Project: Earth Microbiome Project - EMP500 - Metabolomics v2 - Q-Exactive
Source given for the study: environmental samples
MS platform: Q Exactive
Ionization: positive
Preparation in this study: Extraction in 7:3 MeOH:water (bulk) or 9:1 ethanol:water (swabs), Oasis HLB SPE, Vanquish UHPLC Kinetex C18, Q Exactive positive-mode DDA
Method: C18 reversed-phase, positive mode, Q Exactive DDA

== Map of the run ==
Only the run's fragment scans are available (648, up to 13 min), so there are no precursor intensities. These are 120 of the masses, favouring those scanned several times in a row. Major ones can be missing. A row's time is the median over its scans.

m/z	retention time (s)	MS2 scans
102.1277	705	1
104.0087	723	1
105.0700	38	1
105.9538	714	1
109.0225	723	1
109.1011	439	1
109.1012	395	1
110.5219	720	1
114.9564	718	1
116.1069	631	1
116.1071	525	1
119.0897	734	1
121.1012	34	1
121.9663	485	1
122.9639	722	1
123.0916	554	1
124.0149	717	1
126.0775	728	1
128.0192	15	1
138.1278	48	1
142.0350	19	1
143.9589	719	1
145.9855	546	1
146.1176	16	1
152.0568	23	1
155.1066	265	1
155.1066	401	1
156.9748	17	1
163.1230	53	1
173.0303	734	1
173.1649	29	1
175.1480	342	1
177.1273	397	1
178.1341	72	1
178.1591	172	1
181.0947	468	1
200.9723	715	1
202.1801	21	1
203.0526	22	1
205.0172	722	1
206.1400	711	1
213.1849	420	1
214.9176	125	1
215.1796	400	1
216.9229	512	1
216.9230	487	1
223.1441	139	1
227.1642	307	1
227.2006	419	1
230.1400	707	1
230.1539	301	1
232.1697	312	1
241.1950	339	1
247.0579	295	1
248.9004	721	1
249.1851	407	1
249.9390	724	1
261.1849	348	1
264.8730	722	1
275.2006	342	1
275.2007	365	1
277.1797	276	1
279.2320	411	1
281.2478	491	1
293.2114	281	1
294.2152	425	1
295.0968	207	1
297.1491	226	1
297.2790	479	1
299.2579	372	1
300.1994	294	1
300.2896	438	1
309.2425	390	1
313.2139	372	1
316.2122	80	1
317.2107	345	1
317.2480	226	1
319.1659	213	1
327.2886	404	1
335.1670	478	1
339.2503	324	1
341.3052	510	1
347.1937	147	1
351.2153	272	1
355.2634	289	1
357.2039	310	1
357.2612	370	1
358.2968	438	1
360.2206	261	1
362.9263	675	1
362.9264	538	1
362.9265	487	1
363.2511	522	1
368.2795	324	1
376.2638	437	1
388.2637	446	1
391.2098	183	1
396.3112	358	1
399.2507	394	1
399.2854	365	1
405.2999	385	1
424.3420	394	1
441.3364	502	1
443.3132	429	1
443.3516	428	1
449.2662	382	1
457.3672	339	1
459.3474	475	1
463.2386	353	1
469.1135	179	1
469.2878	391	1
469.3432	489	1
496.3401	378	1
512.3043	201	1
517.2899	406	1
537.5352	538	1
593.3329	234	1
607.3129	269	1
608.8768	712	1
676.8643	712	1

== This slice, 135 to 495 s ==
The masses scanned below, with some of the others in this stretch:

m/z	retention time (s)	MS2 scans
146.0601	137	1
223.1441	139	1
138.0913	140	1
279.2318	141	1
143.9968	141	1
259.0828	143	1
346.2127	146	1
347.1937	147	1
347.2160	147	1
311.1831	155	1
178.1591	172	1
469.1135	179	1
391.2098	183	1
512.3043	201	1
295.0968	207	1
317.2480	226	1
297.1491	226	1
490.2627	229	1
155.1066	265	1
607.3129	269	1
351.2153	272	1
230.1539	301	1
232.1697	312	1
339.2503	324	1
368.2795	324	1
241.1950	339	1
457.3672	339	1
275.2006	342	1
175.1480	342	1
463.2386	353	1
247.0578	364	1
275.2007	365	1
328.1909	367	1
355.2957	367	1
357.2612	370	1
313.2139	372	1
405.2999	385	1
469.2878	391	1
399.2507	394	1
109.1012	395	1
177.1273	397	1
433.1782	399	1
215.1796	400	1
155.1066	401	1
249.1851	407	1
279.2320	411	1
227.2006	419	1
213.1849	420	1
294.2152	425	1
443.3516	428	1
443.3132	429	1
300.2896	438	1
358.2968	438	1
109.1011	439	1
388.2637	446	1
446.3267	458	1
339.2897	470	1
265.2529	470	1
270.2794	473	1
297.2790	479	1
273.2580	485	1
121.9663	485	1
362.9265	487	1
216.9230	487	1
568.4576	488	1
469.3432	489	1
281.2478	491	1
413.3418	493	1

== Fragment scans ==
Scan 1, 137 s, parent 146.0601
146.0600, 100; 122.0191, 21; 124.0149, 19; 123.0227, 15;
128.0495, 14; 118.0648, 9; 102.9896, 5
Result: The ion is C9H8NO+.

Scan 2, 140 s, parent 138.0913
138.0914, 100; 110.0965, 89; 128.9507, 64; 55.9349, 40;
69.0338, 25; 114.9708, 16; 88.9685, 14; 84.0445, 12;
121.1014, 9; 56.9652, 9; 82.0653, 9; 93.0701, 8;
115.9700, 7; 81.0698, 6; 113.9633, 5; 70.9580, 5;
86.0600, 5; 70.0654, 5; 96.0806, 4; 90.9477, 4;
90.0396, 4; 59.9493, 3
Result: The ion is C8H12NO+.

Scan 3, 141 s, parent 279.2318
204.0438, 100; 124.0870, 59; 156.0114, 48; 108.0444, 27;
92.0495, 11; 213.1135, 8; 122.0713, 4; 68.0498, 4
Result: The ion is C18H31O2+. A better scan would help confirm this. Much of the strong signal is not assigned to this ion.

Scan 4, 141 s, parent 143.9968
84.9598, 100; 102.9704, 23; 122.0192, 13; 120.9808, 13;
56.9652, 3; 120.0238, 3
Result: Reads as inorganic or metal-containing ion.

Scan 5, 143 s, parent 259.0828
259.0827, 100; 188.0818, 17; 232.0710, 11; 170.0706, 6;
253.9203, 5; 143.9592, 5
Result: Likely formula C12H10N4O3 ([M+H]+, ion C12H11N4O3+). Likely class: Pteridines and derivatives. A better scan would help confirm this.
Peaks:
- 170.0706: C10H8N3+ (C2H3NO3 lost)
- 188.0818: C10H10N3O+ (C2HNO2 lost)
- 232.0710: C11H10N3O3+ (HCN lost)
- 259.0827: precursor
Ranked candidates for C12H10N4O3 [M+H]+:
- 0.09 8-methoxy-7-methyl-1H-benzo[g]pteridine-2,4-dione, COc1cc2nc3[nH]c(=O)[nH]c(=O)c3nc2cc1C
- 0.06 11-hydroxylumichrome, Cc1cc2nc3[nH]c(=O)[nH]c(=O)c3nc2cc1CO
- 0.85 not listed

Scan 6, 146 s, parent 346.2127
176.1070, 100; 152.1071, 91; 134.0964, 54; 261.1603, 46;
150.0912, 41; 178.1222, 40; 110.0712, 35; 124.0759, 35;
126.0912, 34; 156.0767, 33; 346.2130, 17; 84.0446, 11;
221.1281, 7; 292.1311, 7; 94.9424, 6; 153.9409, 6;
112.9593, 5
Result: The ion is C19H28N3O3+. A better scan would help confirm this.
Peaks:
- 84.0446: C4H6NO+
- 110.0712: C5H8N3+
- 124.0759: C7H10NO+
- 126.0912: C7H12NO+
- 134.0964: C9H12N+
- 150.0912: C9H12NO+
- 152.1071: C9H14NO+
- 156.0767: C6H10N3O2+
- 176.1070: C11H14NO+
- 178.1222: C11H16NO+
- 221.1281: C12H17N2O2+
- 261.1603: C15H21N2O2+ (C4H7NO lost)
- 346.2130: precursor

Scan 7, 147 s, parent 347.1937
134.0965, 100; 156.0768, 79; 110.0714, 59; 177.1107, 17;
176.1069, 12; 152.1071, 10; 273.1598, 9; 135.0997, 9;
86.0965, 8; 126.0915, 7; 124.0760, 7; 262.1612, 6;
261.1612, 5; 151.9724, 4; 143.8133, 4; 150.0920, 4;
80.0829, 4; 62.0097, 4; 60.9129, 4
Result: The ion is C17H28N2NaO4+. This ion alone may not settle the call.

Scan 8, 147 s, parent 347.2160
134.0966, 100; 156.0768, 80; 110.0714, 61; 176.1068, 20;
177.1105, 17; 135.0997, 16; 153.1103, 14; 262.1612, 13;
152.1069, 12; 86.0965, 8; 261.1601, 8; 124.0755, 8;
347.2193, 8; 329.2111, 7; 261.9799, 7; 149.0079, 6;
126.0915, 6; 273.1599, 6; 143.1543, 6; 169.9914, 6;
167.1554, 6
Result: Ion formula probably C19H28N3O3+. What was isolated is the M+1 isotope of that ion.

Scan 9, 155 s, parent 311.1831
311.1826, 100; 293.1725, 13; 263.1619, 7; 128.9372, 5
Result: The ion is C15H28NaO5+.
Peaks:
- 263.1619: C14H24NaO3+ (CH4O2 lost)
- 293.1725: C15H26NaO4+ (H2O lost)
- 311.1826: precursor

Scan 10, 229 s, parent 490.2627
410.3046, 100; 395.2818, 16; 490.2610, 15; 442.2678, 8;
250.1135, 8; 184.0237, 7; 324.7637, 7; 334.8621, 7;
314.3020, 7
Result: The ion is C27H40NO5S+. This ion alone may not settle the call.
Peaks:
- 184.0237: C7H6NO5+
- 395.2818: C26H37NO2+•
- 410.3046: C27H40NO2+ (SO3 lost)
- 490.2610: precursor

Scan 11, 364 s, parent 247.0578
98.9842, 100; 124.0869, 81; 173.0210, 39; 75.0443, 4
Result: The ion is C6H16O8P+. This ion alone may not settle the call.
Peaks:
- 98.9842: H4O4P+
- 173.0210: C3H10O6P+ (C3H6O2 lost)

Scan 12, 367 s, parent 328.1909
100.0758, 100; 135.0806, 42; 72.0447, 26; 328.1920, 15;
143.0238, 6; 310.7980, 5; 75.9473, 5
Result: The ion is C20H26NO3+.
Peaks:
- 72.0447: C3H6NO+
- 100.0758: C5H10NO+
- 135.0806: C9H11O+
- 328.1920: precursor

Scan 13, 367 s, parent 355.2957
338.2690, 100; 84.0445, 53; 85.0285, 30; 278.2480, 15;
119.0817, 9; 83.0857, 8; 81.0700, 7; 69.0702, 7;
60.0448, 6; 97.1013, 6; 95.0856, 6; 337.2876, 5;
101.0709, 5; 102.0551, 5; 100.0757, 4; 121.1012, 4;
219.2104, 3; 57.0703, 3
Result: The ion is C20H39N2O3+.
Peaks:
- 60.0448: C2H6NO+
- 69.0702: C5H9+
- 81.0700: C6H9+
- 83.0857: C6H11+
- 84.0445: C4H6NO+
- 85.0285: C4H5O2+
- 95.0856: C7H11+
- 97.1013: C7H13+
- 100.0757: C5H10NO+
- 101.0709: C4H9N2O+
- 102.0551: C4H8NO2+
- 119.0817: C4H11N2O2+
- 121.1012: C9H13+
- 278.2480: C18H32NO+ (C2H7NO2 lost)
- 338.2690: C20H36NO3+ (NH3 lost)

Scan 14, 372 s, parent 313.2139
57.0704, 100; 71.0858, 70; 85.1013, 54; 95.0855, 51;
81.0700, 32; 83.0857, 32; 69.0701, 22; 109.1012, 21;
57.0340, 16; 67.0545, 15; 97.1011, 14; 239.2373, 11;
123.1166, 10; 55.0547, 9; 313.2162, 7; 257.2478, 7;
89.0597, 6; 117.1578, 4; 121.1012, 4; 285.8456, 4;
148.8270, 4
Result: The ion is C19H30NaO2+. This ion alone may not settle the call.
Peaks:
- 55.0547: C4H7+
- 57.0340: C3H5O+
- 57.0704: C4H9+
- 67.0545: C5H7+
- 69.0701: C5H9+
- 71.0858: C5H11+
- 81.0700: C6H9+
- 83.0857: C6H11+
- 85.1013: C6H13+
- 95.0855: C7H11+
- 97.1011: C7H13+
- 109.1012: C8H13+
- 121.1012: C9H13+
- 123.1166: C9H15+
- 313.2162: precursor

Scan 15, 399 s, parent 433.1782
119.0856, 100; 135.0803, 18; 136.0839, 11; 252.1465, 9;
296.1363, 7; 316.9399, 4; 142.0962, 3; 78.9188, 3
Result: Low-mass fragments fit 135.0803 C9H11O+, 119.0856 C9H11+.

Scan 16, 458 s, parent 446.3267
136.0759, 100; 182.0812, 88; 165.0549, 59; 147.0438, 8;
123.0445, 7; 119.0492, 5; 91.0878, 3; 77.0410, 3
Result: The ion is C27H44NO4+.
Peaks:
- 119.0492: C8H7O+
- 123.0445: C7H7O2+
- 136.0759: C8H10NO+
- 147.0438: C9H7O2+
- 165.0549: C9H9O3+
- 182.0812: C9H12NO3+

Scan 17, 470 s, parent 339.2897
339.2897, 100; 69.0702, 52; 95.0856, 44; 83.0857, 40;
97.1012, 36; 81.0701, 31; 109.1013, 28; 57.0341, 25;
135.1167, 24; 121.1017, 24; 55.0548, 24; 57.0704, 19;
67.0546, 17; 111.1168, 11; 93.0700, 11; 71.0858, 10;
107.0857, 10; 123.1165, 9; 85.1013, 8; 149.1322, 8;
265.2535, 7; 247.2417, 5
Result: Likely formula C21H40O4 ([M+H-H2O]+, ion C21H39O3+).
Peaks:
- 55.0548: C4H7+
- 57.0341: C3H5O+
- 57.0704: C4H9+
- 67.0546: C5H7+
- 69.0702: C5H9+
- 71.0858: C5H11+
- 81.0701: C6H9+
- 83.0857: C6H11+
- 85.1013: C6H13+
- 93.0700: C7H9+
- 95.0856: C7H11+
- 97.1012: C7H13+
- 107.0857: C8H11+
- 109.1013: C8H13+
- 111.1168: C8H15+
- 121.1017: C9H13+
- 123.1165: C9H15+
- 135.1167: C10H15+
- 149.1322: C11H17+
- 247.2417: C18H31+ (C3H8O3 lost)
- 265.2535: C18H33O+ (C3H6O2 lost)
- 339.2897: precursor

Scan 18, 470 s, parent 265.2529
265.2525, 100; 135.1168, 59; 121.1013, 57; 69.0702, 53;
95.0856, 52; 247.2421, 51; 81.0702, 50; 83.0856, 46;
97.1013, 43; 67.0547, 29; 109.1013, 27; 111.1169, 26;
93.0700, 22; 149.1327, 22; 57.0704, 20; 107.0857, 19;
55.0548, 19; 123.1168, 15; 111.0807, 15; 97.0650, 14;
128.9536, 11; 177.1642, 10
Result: The ion is C18H33O+.
Peaks:
- 55.0548: C4H7+
- 57.0704: C4H9+
- 67.0547: C5H7+
- 69.0702: C5H9+
- 81.0702: C6H9+
- 83.0856: C6H11+
- 93.0700: C7H9+
- 95.0856: C7H11+
- 97.0650: C6H9O+
- 97.1013: C7H13+
- 107.0857: C8H11+
- 109.1013: C8H13+
- 111.0807: C7H11O+
- 111.1169: C8H15+
- 121.1013: C9H13+
- 123.1168: C9H15+
- 135.1168: C10H15+
- 149.1327: C11H17+
- 177.1642: C13H21+ (C5H12O lost)
- 247.2421: C18H31+ (H2O lost)
- 265.2525: precursor

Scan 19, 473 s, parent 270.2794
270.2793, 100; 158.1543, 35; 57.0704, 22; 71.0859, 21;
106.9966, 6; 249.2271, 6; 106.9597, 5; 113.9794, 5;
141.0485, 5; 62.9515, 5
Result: Likely formula C17H35NO ([M+H]+, ion C17H36NO+).
Peaks:
- 57.0704: C4H9+
- 71.0859: C5H11+
- 158.1543: C9H20NO+
- 270.2793: precursor
Ranked candidates for C17H35NO [M+H]+:
- 0.28 N,N-bis(2-ethylhexyl)formamide, CCCCC(CC)CN(C=O)CC(CC)CCCC
- 0.06 N,N-dioctylformamide, CCCCCCCCN(C=O)CCCCCCCC
- 0.04 N-octylnonanamide, CCCCCCCCNC(=O)CCCCCCCC
- 0.62 not listed

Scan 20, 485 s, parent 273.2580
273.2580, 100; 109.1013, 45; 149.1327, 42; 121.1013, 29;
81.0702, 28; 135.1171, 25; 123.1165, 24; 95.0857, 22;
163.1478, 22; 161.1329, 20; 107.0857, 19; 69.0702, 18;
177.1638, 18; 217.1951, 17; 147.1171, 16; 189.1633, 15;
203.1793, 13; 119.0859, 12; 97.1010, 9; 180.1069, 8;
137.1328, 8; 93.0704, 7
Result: The ion is C20H33+.
Peaks:
- 69.0702: C5H9+
- 81.0702: C6H9+
- 93.0704: C7H9+
- 95.0857: C7H11+
- 97.1010: C7H13+
- 107.0857: C8H11+
- 109.1013: C8H13+
- 119.0859: C9H11+
- 121.1013: C9H13+
- 123.1165: C9H15+
- 135.1171: C10H15+
- 137.1328: C10H17+
- 147.1171: C11H15+
- 149.1327: C11H17+
- 161.1329: C12H17+
- 163.1478: C12H19+
- 177.1638: C13H21+ (C7H12 lost)
- 189.1633: C14H21+ (C6H12 lost)
- 203.1793: C15H23+ (C5H10 lost)
- 217.1951: C16H25+ (C4H8 lost)
- 273.2580: precursor

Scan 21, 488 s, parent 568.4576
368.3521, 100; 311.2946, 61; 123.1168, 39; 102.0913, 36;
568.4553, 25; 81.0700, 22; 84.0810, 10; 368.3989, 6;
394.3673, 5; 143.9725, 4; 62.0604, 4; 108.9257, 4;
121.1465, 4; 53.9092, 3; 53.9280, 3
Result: The ion is C33H62NO6+.
Peaks:
- 81.0700: C6H9+
- 84.0810: C5H10N+
- 102.0913: C5H12NO+
- 123.1168: C9H15+
- 311.2946: C20H39O2+
- 368.3521: C23H46NO2+
- 394.3673: C25H48NO2+
- 568.4553: precursor

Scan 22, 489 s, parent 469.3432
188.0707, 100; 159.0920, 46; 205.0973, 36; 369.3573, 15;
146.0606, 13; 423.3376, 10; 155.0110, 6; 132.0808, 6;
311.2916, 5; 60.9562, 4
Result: Likely formula C29H44N2O3 ([M+H]+, ion C29H45N2O3+).
Peaks:
- 132.0808: C9H10N+
- 146.0606: C9H8NO+
- 159.0920: C10H11N2+
- 188.0707: C11H10NO2+
- 205.0973: C11H13N2O2+
- 423.3376: C28H43N2O+ (CH2O2 lost)

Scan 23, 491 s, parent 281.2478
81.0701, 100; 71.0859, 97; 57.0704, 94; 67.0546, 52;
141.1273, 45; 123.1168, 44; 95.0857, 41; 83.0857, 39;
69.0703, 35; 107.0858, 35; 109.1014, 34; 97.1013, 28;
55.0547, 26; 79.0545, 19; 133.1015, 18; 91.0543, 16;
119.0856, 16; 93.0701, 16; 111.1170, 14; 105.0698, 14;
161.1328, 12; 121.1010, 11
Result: The ion is C18H33O2+.
Peaks:
- 55.0547: C4H7+
- 57.0704: C4H9+
- 67.0546: C5H7+
- 69.0703: C5H9+
- 71.0859: C5H11+
- 79.0545: C6H7+
- 81.0701: C6H9+
- 83.0857: C6H11+
- 91.0543: C7H7+
- 93.0701: C7H9+
- 95.0857: C7H11+
- 97.1013: C7H13+
- 105.0698: C8H9+
- 107.0858: C8H11+
- 109.1014: C8H13+
- 111.1170: C8H15+
- 119.0856: C9H11+
- 121.1010: C9H13+
- 123.1168: C9H15+
- 133.1015: C10H13+
- 141.1273: C9H17O+

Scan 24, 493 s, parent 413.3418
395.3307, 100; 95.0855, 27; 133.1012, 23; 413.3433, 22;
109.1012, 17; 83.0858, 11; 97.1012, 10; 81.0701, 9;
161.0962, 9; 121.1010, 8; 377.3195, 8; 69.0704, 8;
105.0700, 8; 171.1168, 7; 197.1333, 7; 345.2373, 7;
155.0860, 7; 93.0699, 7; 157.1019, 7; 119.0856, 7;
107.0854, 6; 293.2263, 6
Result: The ion is C28H45O2+.
Peaks:
- 69.0704: C5H9+
- 81.0701: C6H9+
- 83.0858: C6H11+
- 93.0699: C7H9+
- 95.0855: C7H11+
- 97.1012: C7H13+
- 105.0700: C8H9+
- 107.0854: C8H11+
- 109.1012: C8H13+
- 119.0856: C9H11+
- 121.1010: C9H13+
- 133.1012: C10H13+
- 155.0860: C12H11+
- 157.1019: C12H13+
- 161.0962: C11H13O+
- 171.1168: C13H15+
- 197.1333: C15H17+
- 377.3195: C28H41+ (2 H2O lost)
- 395.3307: C28H43O+ (H2O lost)
- 413.3433: precursor

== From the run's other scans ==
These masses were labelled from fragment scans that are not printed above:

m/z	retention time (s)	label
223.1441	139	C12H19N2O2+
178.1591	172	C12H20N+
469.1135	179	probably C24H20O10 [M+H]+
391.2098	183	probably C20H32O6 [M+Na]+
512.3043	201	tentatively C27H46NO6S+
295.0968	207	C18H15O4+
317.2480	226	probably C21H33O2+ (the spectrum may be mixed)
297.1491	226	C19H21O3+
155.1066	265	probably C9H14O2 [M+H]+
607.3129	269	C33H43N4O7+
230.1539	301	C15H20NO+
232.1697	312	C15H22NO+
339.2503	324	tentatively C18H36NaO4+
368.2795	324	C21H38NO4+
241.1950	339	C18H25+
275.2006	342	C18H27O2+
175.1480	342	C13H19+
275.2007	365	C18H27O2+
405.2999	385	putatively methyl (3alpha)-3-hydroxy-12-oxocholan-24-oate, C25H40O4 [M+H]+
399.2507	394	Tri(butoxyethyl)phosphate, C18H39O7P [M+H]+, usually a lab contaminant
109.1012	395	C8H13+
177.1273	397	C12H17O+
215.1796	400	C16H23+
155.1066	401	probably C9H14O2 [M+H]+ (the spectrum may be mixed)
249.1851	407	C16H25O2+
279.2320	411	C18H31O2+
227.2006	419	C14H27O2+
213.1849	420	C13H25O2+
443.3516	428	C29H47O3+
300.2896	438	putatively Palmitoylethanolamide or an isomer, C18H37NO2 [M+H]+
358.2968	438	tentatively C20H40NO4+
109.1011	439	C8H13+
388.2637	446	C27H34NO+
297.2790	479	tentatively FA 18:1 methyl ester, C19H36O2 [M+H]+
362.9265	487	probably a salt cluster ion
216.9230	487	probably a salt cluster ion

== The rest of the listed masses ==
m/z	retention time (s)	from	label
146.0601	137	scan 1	probably C9H8NO+
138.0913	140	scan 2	probably C8H12NO+
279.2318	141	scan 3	probably C18H31O2+ (the spectrum may be mixed)
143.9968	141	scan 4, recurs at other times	probably an inorganic or metal-containing ion (perhaps background, or a peak's tail)
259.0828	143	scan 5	probably C12H10N4O3 [M+H]+
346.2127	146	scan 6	probably C19H28N3O3+
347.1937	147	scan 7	probably C17H28N2NaO4+
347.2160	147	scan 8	perhaps an isotope peak of C19H28N3O3+
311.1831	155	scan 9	C15H28NaO5+
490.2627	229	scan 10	probably C27H40NO5S+
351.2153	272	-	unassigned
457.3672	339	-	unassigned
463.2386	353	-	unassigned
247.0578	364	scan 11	probably C6H16O8P+
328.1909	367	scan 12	C20H26NO3+
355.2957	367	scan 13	C20H39N2O3+
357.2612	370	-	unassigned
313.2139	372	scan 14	probably C19H30NaO2+
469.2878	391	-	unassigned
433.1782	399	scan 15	unassigned
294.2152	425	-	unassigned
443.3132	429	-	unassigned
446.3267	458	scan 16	C27H44NO4+
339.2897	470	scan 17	probably C21H40O4 [M+H-H2O]+
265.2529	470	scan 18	C18H33O+
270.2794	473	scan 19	probably C17H35NO [M+H]+
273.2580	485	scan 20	C20H33+
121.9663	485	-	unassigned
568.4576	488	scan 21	C33H62NO6+
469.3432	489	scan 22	probably C29H44N2O3 [M+H]+
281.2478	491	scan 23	C18H33O2+
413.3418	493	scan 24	C28H45O2+